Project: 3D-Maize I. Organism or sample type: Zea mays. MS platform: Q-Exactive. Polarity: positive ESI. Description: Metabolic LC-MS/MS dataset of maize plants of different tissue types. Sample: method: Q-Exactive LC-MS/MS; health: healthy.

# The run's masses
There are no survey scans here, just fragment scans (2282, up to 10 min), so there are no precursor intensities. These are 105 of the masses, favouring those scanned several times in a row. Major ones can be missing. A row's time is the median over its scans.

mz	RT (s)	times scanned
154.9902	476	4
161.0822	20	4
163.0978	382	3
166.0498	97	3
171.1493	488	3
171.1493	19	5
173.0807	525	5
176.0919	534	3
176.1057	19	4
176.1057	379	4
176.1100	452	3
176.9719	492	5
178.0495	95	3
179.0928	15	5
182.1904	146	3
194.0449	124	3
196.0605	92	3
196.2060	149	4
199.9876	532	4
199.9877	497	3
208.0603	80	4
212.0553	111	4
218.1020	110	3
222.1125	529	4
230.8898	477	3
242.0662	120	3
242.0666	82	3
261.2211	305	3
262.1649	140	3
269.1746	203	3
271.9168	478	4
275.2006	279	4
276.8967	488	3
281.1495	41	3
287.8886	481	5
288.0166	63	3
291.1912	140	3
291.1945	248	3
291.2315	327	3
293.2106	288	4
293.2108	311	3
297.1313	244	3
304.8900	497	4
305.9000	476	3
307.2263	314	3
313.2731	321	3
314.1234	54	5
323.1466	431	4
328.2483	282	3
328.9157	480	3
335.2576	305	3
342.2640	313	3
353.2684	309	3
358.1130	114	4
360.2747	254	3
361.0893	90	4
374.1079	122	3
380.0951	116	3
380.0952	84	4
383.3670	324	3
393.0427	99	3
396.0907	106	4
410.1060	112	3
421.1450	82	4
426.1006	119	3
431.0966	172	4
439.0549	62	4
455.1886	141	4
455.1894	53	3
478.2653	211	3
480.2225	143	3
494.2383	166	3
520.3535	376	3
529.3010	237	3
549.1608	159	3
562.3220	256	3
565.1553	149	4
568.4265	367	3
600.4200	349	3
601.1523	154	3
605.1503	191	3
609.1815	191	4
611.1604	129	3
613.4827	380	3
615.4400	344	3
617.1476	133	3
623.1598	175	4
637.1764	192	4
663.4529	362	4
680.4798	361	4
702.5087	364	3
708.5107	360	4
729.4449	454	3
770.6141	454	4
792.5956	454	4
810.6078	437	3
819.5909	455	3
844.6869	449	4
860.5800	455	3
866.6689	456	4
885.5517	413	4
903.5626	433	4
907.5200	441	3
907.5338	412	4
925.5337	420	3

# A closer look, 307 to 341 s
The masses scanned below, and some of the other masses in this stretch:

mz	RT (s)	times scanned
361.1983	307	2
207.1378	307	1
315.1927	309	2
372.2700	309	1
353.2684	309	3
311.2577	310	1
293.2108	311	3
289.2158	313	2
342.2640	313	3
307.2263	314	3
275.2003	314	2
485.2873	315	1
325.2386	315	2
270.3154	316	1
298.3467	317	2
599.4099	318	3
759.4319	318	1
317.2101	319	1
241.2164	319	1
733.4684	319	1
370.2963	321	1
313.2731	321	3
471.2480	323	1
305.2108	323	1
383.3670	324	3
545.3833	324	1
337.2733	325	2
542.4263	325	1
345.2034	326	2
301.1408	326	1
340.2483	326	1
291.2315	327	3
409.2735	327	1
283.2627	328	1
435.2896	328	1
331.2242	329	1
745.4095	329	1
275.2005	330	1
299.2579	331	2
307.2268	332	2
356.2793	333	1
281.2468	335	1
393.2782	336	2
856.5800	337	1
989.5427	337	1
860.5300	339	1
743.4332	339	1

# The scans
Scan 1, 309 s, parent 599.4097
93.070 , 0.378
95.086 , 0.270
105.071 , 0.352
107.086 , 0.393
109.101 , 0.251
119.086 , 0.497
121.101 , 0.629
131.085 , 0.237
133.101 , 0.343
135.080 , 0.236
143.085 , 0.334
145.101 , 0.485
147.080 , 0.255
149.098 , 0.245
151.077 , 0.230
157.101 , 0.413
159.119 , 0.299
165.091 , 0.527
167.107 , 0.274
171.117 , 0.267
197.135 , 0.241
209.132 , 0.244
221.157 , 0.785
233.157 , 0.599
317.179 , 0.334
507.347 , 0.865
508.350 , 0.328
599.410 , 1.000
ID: The ion is C40H55O4+. Confidence 0.99. Class: Prenol lipids.
Peak formulas, by exact mass: 93.070 C7H9+; 95.086 C7H11+; 107.086 C8H11+; 109.101 C8H13+; 119.086 C9H11+; 131.085 C10H11+; 133.101 C10H13+; 135.080 C9H11O+; 143.085 C11H11+; 145.101 C11H13+; 147.080 C10H11O+; 157.101 C12H13+; 165.091 C10H13O2+; 167.107 C10H15O2+; 171.117 C13H15+; 209.132 C16H17+; 507.347 C33H47O4+ loss of C7H8; 599.410 C40H55O4+ precursor

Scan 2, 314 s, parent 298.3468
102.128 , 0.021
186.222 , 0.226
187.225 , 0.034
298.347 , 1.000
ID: The ion is C20H44N+. Confidence 0.97.
Peak formulas, by exact mass: 102.128 C6H16N+ loss of C14H28; 186.222 C12H28N+ loss of C8H16; 298.347 C20H44N+ precursor

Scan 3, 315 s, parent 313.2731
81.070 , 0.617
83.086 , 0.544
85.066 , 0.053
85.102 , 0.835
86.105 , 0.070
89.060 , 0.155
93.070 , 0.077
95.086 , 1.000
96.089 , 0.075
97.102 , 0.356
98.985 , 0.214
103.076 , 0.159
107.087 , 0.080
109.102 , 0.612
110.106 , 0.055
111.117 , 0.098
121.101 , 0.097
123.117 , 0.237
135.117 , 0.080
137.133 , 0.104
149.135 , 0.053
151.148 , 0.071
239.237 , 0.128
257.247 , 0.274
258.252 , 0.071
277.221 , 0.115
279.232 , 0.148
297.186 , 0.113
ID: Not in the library, but it fragments like FOH 18:2 offset by +46.0055 = +CH2O2. (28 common, 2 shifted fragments) Likely C19H36O3, observed as [M+H]+. The formula is firmer than the structure.
Peak formulas, by exact mass: 81.070 C6H9+; 83.086 C6H11+; 85.102 C6H13+; 93.070 C7H9+; 95.086 C7H11+; 97.102 C7H13+; 103.076 C5H11O2+; 109.102 C8H13+; 111.117 C8H15+; 123.117 C9H15+ loss of C10H22O3; 135.117 C10H15+; 137.133 C10H17+ loss of C9H20O3; 151.148 C11H19+ loss of C8H18O3

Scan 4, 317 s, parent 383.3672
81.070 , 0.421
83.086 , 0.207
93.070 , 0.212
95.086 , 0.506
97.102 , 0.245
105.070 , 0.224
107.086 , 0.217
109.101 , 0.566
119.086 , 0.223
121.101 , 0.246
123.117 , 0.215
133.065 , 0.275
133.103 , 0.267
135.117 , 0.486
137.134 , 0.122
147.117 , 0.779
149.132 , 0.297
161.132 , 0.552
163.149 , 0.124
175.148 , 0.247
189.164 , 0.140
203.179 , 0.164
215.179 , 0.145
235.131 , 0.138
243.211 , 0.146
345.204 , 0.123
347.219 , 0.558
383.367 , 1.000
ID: The ion is C28H47+. Confidence 1.00.
Peak formulas, by exact mass: 81.070 C6H9+; 83.086 C6H11+; 93.070 C7H9+; 95.086 C7H11+; 97.102 C7H13+; 105.070 C8H9+; 107.086 C8H11+; 109.101 C8H13+; 119.086 C9H11+; 123.117 C9H15+; 135.117 C10H15+; 147.117 C11H15+; 149.132 C11H17+; 161.132 C12H17+; 163.149 C12H19+; 175.148 C13H19+; 189.164 C14H21+ loss of C14H26; 203.179 C15H23+ loss of C13H24; 215.179 C16H23+ loss of C12H24; 243.211 C18H27+ loss of C10H20; 383.367 C28H47+ precursor

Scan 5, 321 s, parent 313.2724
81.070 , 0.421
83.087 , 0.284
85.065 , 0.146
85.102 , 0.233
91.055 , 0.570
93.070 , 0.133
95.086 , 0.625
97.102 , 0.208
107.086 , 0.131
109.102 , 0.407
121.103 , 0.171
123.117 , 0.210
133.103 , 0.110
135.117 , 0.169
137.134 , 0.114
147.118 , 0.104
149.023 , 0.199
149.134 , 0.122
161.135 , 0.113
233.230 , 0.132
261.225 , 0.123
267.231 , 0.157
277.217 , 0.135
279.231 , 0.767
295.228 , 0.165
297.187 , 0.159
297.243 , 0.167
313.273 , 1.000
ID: Best ion formula, uncertain: C19H37O3+. Confidence 0.82.
Peak formulas, by exact mass: 81.070 C6H9+; 85.065 C5H9O+; 85.102 C6H13+; 91.055 C7H7+; 93.070 C7H9+; 95.086 C7H11+; 97.102 C7H13+; 107.086 C8H11+; 109.102 C8H13+; 123.117 C9H15+ loss of C10H22O3; 135.117 C10H15+; 267.231 C17H31O2+ loss of C2H6O; 279.231 C18H31O2+; 297.243 C18H33O3+ loss of CH4; 313.273 C19H37O3+ precursor

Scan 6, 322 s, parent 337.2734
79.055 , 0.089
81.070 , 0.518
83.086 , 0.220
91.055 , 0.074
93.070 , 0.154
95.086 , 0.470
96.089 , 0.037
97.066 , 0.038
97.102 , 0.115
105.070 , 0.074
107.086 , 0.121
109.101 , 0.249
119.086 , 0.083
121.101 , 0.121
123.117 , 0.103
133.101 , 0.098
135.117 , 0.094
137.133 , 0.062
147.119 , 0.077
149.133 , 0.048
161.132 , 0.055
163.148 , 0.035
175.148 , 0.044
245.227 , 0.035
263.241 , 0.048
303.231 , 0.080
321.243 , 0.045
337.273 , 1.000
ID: The ion is C21H37O3+. Confidence 1.00.
Peak formulas, by exact mass: 79.055 C6H7+; 81.070 C6H9+; 83.086 C6H11+; 91.055 C7H7+; 93.070 C7H9+; 95.086 C7H11+; 97.102 C7H13+; 105.070 C8H9+; 107.086 C8H11+; 109.101 C8H13+; 119.086 C9H11+; 123.117 C9H15+; 133.101 C10H13+; 135.117 C10H15+; 137.133 C10H17+; 149.133 C11H17+ loss of C10H20O3; 161.132 C12H17+ loss of C9H20O3; 163.148 C12H19+ loss of C9H18O3; 175.148 C13H19+ loss of C8H18O3; 245.227 C18H29+ loss of C3H8O3; 303.231 C20H31O2+; 321.243 C20H33O3+ loss of CH4; 337.273 C21H37O3+ precursor

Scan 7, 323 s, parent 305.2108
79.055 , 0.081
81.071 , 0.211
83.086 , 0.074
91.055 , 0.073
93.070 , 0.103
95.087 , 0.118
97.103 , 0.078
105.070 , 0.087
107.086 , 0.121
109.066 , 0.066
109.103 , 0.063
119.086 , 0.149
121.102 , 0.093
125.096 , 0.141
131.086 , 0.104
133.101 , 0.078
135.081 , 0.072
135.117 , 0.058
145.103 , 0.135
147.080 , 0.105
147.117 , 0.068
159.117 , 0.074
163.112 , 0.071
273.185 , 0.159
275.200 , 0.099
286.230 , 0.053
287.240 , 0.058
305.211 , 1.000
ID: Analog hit: FA 18:3;O2 | [M+H-H2O]+ | delta +12.0000 | +C. (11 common, 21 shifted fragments) That gives C19H29O3+. The scaffold is a hypothesis.
Peak formulas, by exact mass: 79.055 C6H7+; 81.071 C6H9+; 83.086 C6H11+; 91.055 C7H7+; 93.070 C7H9+; 105.070 C8H9+; 107.086 C8H11+ loss of C11H18O3; 119.086 C9H11+ loss of C10H18O3; 125.096 C8H13O+ loss of C11H16O2; 131.086 C10H11+ loss of C9H18O3; 133.101 C10H13+ loss of C9H16O3; 135.081 C9H11O+ loss of C10H18O2; 135.117 C10H15+ loss of C9H14O3; 147.080 C10H11O+ loss of C9H18O2; 147.117 C11H15+ loss of C8H14O3; 159.117 C12H15+ loss of C7H14O3; 163.112 C11H15O+ loss of C8H14O2; 275.200 C18H27O2+ loss of CH2O; 305.211 C19H29O3+ precursor

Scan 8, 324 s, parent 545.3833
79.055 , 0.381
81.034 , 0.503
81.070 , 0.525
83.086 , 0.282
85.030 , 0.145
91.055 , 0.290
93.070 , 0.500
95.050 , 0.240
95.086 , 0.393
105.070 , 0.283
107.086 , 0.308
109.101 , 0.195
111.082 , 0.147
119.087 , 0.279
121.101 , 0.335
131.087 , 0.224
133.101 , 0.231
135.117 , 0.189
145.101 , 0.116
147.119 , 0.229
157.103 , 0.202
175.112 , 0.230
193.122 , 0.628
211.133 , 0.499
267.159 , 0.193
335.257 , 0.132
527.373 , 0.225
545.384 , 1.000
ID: The ion is C33H53O6+. Confidence 0.94.
Peak formulas, by exact mass: 79.055 C6H7+; 81.034 C5H5O+; 81.070 C6H9+; 83.086 C6H11+; 91.055 C7H7+; 93.070 C7H9+; 95.050 C6H7O+; 95.086 C7H11+; 105.070 C8H9+; 107.086 C8H11+; 109.101 C8H13+; 133.101 C10H13+; 135.117 C10H15+; 145.101 C11H13+; 175.112 C12H15O+; 193.122 C12H17O2+; 211.133 C12H19O3+; 267.159 C15H23O4+; 335.257 C21H35O3+; 527.373 C33H51O5+ loss of H2O; 545.384 C33H53O6+ precursor

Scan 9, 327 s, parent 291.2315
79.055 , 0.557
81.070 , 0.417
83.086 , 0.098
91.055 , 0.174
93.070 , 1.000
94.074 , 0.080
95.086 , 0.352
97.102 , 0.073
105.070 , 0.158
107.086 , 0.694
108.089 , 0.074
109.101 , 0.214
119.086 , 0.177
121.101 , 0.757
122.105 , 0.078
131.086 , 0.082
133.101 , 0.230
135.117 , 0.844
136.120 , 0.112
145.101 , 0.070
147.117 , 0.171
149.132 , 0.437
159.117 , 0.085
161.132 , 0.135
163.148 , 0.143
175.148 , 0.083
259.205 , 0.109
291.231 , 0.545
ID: The ion is C19H31O2+. Confidence 1.00. Class: Fatty Acyls.
Peak formulas, by exact mass: 79.055 C6H7+; 81.070 C6H9+; 83.086 C6H11+; 91.055 C7H7+; 93.070 C7H9+ loss of C12H22O2; 95.086 C7H11+ loss of C12H20O2; 97.102 C7H13+ loss of C12H18O2; 105.070 C8H9+ loss of C11H22O2; 107.086 C8H11+ loss of C11H20O2; 109.101 C8H13+ loss of C11H18O2; 119.086 C9H11+ loss of C10H20O2; 131.086 C10H11+ loss of C9H20O2; 133.101 C10H13+ loss of C9H18O2; 135.117 C10H15+ loss of C9H16O2; 145.101 C11H13+ loss of C8H18O2; 147.117 C11H15+ loss of C8H16O2; 149.132 C11H17+ loss of C8H14O2; 159.117 C12H15+ loss of C7H16O2; 161.132 C12H17+ loss of C7H14O2; 163.148 C12H19+ loss of C7H12O2; 175.148 C13H19+ loss of C6H12O2; 259.205 C18H27O+ loss of CH4O; 291.231 C19H31O2+ precursor

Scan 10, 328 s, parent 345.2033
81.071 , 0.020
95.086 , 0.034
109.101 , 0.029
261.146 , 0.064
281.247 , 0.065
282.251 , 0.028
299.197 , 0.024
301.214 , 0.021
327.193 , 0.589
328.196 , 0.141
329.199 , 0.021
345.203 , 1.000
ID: C19H30NaO4+; most likely C19H30O4 as [M+Na]+. No structure assigned. Confidence 0.95.
Peak formulas, by exact mass: 95.086 C7H11+; 109.101 C8H13+; 261.146 C14H22NaO3+ loss of C5H8O; 327.193 C19H28NaO3+ loss of H2O; 345.203 C19H30NaO4+ precursor

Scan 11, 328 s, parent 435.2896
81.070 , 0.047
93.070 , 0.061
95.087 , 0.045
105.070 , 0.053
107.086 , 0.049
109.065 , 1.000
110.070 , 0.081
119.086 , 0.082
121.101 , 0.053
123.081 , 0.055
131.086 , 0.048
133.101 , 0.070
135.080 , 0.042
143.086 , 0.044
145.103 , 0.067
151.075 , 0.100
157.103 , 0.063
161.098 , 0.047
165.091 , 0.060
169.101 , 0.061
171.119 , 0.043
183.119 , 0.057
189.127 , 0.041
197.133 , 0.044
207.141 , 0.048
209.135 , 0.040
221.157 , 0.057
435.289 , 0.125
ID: The ion is C29H39O3+. Confidence 0.98.
Peak formulas, by exact mass: 81.070 C6H9+; 93.070 C7H9+; 105.070 C8H9+; 107.086 C8H11+; 109.065 C7H9O+; 119.086 C9H11+; 123.081 C8H11O+; 131.086 C10H11+; 133.101 C10H13+; 135.080 C9H11O+; 143.086 C11H11+; 151.075 C9H11O2+; 165.091 C10H13O2+; 169.101 C13H13+; 189.127 C13H17O+; 197.133 C15H17+; 435.289 C29H39O3+ precursor

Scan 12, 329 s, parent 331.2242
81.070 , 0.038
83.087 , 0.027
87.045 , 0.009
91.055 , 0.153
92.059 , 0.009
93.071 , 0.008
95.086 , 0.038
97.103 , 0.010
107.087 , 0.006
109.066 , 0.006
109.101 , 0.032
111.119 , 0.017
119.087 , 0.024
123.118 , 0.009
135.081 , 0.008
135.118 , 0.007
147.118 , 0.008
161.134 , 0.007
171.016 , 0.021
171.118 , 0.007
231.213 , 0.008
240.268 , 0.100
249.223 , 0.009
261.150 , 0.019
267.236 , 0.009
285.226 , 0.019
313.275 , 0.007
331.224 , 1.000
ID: The ion is C19H32NaO3+. This ion alone may not settle the call. Confidence 0.96.
Peak formulas, by exact mass: 81.070 C6H9+; 91.055 C7H7+; 93.071 C7H9+; 95.086 C7H11+; 109.101 C8H13+; 135.081 C9H11O+ loss of C10H21NaO2; 135.118 C10H15+ loss of C9H17NaO3; 161.134 C12H17+ loss of C7H15NaO3; 249.223 C17H29O+ loss of C2H3NaO2; 331.224 C19H32NaO3+ precursor

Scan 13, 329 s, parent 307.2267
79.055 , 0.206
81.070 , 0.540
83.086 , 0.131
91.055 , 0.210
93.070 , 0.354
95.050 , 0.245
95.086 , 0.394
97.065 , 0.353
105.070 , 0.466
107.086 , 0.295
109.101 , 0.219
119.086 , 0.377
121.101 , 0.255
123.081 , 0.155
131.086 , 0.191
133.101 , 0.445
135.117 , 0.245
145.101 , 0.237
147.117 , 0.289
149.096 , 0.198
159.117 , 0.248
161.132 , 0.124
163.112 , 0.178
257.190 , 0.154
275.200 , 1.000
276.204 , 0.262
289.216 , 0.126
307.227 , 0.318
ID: The ion is C19H31O3+. Confidence 1.00.
Peak formulas, by exact mass: 79.055 C6H7+; 81.070 C6H9+; 83.086 C6H11+; 91.055 C7H7+; 93.070 C7H9+; 95.050 C6H7O+; 95.086 C7H11+; 97.065 C6H9O+; 105.070 C8H9+; 107.086 C8H11+; 109.101 C8H13+ loss of C11H18O3; 119.086 C9H11+ loss of C10H20O3; 123.081 C8H11O+ loss of C11H20O2; 131.086 C10H11+ loss of C9H20O3; 133.101 C10H13+ loss of C9H18O3; 135.117 C10H15+ loss of C9H16O3; 145.101 C11H13+ loss of C8H18O3; 147.117 C11H15+ loss of C8H16O3; 149.096 C10H13O+ loss of C9H18O2; 159.117 C12H15+ loss of C7H16O3; 161.132 C12H17+ loss of C7H14O3; 163.112 C11H15O+ loss of C8H16O2; 257.190 C18H25O+; 275.200 C18H27O2+ loss of CH4O; 289.216 C19H29O2+ loss of H2O; 307.227 C19H31O3+ precursor

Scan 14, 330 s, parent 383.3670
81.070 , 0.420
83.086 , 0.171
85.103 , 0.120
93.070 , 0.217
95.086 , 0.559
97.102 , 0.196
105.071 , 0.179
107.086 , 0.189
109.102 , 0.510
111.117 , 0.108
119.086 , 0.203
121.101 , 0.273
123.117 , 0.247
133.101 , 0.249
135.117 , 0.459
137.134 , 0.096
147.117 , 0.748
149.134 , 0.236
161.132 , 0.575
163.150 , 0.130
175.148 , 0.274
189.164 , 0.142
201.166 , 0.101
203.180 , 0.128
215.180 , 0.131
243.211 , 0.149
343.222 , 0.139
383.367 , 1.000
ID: The ion is C28H47+. Confidence 1.00.
Candidates, with the chance of each: Campesterol, CC(C)C(C)CCC(C)C1CCC2C3CC=C4CC(O)CCC4(C)C3CCC12C as [M+H-H2O]+ (0.26); 6alpha-hydroxycampestanol, CC(C)C(C)CCC(C)C1CCC2C3CC(O)C4CC(O)CCC4(C)C3CCC12C as [M+H-2H2O]+ (0.04); other (0.70)
Peak formulas, by exact mass: 81.070 C6H9+; 83.086 C6H11+; 93.070 C7H9+; 95.086 C7H11+; 97.102 C7H13+; 107.086 C8H11+; 109.102 C8H13+; 111.117 C8H15+; 119.086 C9H11+; 123.117 C9H15+; 133.101 C10H13+; 135.117 C10H15+; 147.117 C11H15+; 161.132 C12H17+; 175.148 C13H19+; 189.164 C14H21+ loss of C14H26; 203.180 C15H23+ loss of C13H24; 215.180 C16H23+ loss of C12H24; 243.211 C18H27+ loss of C10H20; 383.367 C28H47+ precursor

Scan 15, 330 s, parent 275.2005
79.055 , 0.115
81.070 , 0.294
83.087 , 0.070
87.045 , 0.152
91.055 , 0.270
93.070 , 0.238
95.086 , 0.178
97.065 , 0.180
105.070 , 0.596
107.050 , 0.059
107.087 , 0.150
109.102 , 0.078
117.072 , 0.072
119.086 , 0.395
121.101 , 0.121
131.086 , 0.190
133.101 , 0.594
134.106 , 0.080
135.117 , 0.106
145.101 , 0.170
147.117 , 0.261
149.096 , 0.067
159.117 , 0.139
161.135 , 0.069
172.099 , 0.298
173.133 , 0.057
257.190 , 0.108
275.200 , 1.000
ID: The ion is C18H27O2+. Confidence 1.00. Class: Fatty Acyls.
Peak formulas, by exact mass: 79.055 C6H7+ loss of C12H20O2; 81.070 C6H9+ loss of C12H18O2; 91.055 C7H7+ loss of C11H20O2; 93.070 C7H9+ loss of C11H18O2; 95.086 C7H11+ loss of C11H16O2; 97.065 C6H9O+ loss of C12H18O; 105.070 C8H9+ loss of C10H18O2; 107.050 C7H7O+ loss of C11H20O; 109.102 C8H13+ loss of C10H14O2; 119.086 C9H11+ loss of C9H16O2; 131.086 C10H11+ loss of C8H16O2; 133.101 C10H13+ loss of C8H14O2; 135.117 C10H15+ loss of C8H12O2; 145.101 C11H13+ loss of C7H14O2; 147.117 C11H15+ loss of C7H12O2; 149.096 C10H13O+ loss of C8H14O; 159.117 C12H15+ loss of C6H12O2; 173.133 C13H17+ loss of C5H10O2; 257.190 C18H25O+ loss of H2O; 275.200 C18H27O2+ precursor

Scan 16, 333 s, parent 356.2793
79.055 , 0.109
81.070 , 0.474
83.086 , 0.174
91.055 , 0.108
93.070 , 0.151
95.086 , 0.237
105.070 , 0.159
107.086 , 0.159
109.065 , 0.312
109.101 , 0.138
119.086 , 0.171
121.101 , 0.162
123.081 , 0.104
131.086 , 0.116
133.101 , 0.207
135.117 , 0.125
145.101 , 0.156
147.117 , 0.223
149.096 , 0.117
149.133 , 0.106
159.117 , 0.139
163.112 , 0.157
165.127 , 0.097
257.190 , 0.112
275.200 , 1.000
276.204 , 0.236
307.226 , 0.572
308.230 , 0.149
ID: C20H38NO4+; most likely C20H34O4 as [M+NH4]+. No structure assigned. Confidence 0.93.
Peak formulas, by exact mass: 79.055 C6H7+; 81.070 C6H9+; 83.086 C6H11+; 91.055 C7H7+; 93.070 C7H9+; 95.086 C7H11+; 105.070 C8H9+; 107.086 C8H11+; 109.065 C7H9O+; 109.101 C8H13+; 119.086 C9H11+; 123.081 C8H11O+; 131.086 C10H11+; 133.101 C10H13+; 135.117 C10H15+; 145.101 C11H13+; 147.117 C11H15+; 149.096 C10H13O+; 149.133 C11H17+; 159.117 C12H15+; 163.112 C11H15O+; 165.127 C11H17O+ loss of C9H21NO3; 257.190 C18H25O+; 275.200 C18H27O2+; 307.226 C19H31O3+

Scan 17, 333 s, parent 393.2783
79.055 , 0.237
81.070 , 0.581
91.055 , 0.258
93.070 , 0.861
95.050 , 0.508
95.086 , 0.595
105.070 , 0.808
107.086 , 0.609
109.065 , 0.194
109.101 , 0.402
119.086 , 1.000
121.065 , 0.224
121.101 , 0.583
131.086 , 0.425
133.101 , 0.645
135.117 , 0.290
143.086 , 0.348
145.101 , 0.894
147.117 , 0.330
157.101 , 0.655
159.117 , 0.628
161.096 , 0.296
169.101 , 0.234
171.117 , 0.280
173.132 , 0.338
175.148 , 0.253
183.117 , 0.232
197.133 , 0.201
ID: C27H37O2+; most likely C27H36O2 as [M+H]+. No structure assigned. Confidence 0.75.
Candidates for C27H36O2 [M+H]+, with the chance of each: 3-hydroxy-10'-apo-alpha-carotenal, CC(C=CC=O)=CC=CC=C(C)C=CC=C(C)C=CC1C(C)=CC(O)CC1(C)C (0.37); other (0.63)
Peak formulas, by exact mass: 79.055 C6H7+; 81.070 C6H9+; 91.055 C7H7+; 93.070 C7H9+; 95.050 C6H7O+; 95.086 C7H11+; 105.070 C8H9+; 107.086 C8H11+; 109.065 C7H9O+; 109.101 C8H13+; 119.086 C9H11+; 121.065 C8H9O+; 131.086 C10H11+; 133.101 C10H13+; 135.117 C10H15+; 143.086 C11H11+; 145.101 C11H13+; 147.117 C11H15+; 157.101 C12H13+; 159.117 C12H15+; 161.096 C11H13O+; 169.101 C13H13+; 171.117 C13H15+; 173.132 C13H17+; 175.148 C13H19+; 183.117 C14H15+; 197.133 C15H17+ loss of C12H20O2

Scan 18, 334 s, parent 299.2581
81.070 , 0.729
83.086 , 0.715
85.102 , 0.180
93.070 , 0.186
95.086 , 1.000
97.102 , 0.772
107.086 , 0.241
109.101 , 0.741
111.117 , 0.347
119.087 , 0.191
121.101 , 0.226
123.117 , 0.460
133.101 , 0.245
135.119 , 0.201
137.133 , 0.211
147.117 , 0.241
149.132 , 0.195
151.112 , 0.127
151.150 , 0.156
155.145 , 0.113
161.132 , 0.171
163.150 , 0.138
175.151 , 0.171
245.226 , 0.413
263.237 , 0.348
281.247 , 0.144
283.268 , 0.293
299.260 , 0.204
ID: The ion is C18H35O3+. Confidence 1.00.
Peak formulas, by exact mass: 81.070 C6H9+; 83.086 C6H11+; 85.102 C6H13+; 93.070 C7H9+; 95.086 C7H11+; 97.102 C7H13+; 107.086 C8H11+; 109.101 C8H13+ loss of C10H22O3; 111.117 C8H15+ loss of C10H20O3; 123.117 C9H15+ loss of C9H20O3; 133.101 C10H13+; 137.133 C10H17+ loss of C8H18O3; 147.117 C11H15+; 149.132 C11H17+; 151.112 C10H15O+; 161.132 C12H17+; 245.226 C18H29+ loss of 3 H2O; 263.237 C18H31O+ loss of 2 H2O; 281.247 C18H33O2+ loss of H2O; 299.260 C18H35O3+ precursor

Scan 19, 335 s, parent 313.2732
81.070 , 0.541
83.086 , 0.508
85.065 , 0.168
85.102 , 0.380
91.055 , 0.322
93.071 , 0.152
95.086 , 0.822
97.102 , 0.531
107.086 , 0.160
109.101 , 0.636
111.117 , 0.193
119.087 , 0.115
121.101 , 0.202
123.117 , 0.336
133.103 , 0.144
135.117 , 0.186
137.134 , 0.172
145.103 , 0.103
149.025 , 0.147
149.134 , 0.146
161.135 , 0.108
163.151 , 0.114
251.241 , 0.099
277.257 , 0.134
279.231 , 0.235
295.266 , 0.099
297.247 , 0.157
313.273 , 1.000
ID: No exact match. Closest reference: FA 18:2;O ([M+H]+ 297.2424), shifted by +16.0313 (+CH4). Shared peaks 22, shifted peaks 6. That gives C19H36O3 ([M+H]+). The formula is firmer than the structure.
Peak formulas, by exact mass: 81.070 C6H9+; 83.086 C6H11+; 85.065 C5H9O+; 85.102 C6H13+; 91.055 C7H7+; 95.086 C7H11+; 97.102 C7H13+; 107.086 C8H11+; 109.101 C8H13+; 111.117 C8H15+; 123.117 C9H15+ loss of C10H22O3; 135.117 C10H15+; 279.231 C18H31O2+; 313.273 C19H37O3+ precursor

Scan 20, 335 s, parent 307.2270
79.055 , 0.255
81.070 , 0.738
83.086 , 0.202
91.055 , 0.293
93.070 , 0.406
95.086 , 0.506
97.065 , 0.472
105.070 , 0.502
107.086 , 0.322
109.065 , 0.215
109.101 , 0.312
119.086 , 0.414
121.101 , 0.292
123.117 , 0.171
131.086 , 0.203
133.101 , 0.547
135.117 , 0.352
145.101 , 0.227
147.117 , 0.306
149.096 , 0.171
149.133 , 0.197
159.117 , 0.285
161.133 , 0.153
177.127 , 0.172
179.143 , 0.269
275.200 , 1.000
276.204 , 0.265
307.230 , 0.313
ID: The ion is C19H31O3+. Confidence 1.00.
Peak formulas, by exact mass: 79.055 C6H7+; 81.070 C6H9+; 83.086 C6H11+; 91.055 C7H7+; 93.070 C7H9+; 95.086 C7H11+; 97.065 C6H9O+; 105.070 C8H9+; 107.086 C8H11+; 109.065 C7H9O+ loss of C12H22O2; 109.101 C8H13+ loss of C11H18O3; 119.086 C9H11+ loss of C10H20O3; 123.117 C9H15+ loss of C10H16O3; 131.086 C10H11+ loss of C9H20O3; 133.101 C10H13+ loss of C9H18O3; 135.117 C10H15+ loss of C9H16O3; 145.101 C11H13+ loss of C8H18O3; 147.117 C11H15+ loss of C8H16O3; 149.096 C10H13O+ loss of C9H18O2; 149.133 C11H17+ loss of C8H14O3; 159.117 C12H15+ loss of C7H16O3; 161.133 C12H17+ loss of C7H14O3; 177.127 C12H17O+ loss of C7H14O2; 179.143 C12H19O+ loss of C7H12O2; 275.200 C18H27O2+ loss of CH4O; 307.230 C19H31O3+ precursor

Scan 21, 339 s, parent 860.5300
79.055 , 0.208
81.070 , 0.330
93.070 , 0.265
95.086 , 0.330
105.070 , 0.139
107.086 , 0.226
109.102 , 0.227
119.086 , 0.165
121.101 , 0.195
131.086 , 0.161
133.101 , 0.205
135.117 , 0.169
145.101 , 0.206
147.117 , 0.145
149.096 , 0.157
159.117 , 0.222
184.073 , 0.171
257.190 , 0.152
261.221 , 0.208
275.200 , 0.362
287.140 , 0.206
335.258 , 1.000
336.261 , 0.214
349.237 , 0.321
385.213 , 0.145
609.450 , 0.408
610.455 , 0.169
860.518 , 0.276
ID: Small ions: 159.117 C12H15+, 147.117 C11H15+, 145.101 C11H13+, 135.117 C10H15+, 133.101 C10H13+, 131.086 C10H11+, 119.086 C9H11+, 109.102 C8H13+, 107.086 C8H11+, 105.070 C8H9+, 95.086 C7H11+, 93.070 C7H9+, 81.070 C6H9+, 79.055 C6H7+. Formula: undetermined. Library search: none.

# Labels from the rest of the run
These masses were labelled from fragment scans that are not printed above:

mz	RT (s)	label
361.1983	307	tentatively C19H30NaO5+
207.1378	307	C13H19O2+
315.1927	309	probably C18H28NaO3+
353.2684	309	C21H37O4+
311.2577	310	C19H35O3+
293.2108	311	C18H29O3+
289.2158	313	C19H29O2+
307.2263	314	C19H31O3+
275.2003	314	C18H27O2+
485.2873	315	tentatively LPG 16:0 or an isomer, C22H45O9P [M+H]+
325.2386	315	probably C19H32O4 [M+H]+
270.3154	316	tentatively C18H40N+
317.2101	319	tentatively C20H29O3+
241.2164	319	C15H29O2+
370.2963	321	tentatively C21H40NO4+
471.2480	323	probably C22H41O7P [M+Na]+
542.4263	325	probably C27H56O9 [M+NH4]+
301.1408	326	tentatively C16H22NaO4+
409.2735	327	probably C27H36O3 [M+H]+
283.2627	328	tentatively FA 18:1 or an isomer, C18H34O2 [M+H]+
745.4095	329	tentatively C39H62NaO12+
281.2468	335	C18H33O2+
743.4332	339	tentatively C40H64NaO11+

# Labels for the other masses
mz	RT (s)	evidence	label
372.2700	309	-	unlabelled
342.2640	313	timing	probably [M+NH4]+ of the molecule that gives 325.2386 (C19H32O4)
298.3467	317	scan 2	C20H44N+
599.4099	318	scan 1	C40H55O4+
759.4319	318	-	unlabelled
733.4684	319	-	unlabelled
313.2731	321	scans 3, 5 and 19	probably C19H36O3 [M+H]+
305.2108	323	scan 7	C19H29O3+
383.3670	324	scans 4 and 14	C28H47+
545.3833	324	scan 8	C33H53O6+
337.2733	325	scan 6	C21H37O3+
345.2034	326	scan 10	probably C19H30O4 [M+Na]+
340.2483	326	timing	probably [M+NH4]+ of the molecule that gives 345.2034 (C19H30O4)
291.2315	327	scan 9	C19H31O2+
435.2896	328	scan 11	C29H39O3+
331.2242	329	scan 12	probably C19H32NaO3+
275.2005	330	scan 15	C18H27O2+
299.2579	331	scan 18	C18H35O3+
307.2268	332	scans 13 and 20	C19H31O3+
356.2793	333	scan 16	probably C20H34O4 [M+NH4]+
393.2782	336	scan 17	probably C27H36O2 [M+H]+
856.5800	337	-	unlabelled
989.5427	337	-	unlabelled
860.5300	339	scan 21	unlabelled

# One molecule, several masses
- At 315 s, 2 masses probably come from one molecule, C19H32O4: 325.2386 [M+H]+ and 342.2640 [M+NH4]+.
- At 326 s, 2 masses probably come from one molecule, C19H30O4: 345.2034 [M+Na]+ and 340.2483 [M+NH4]+.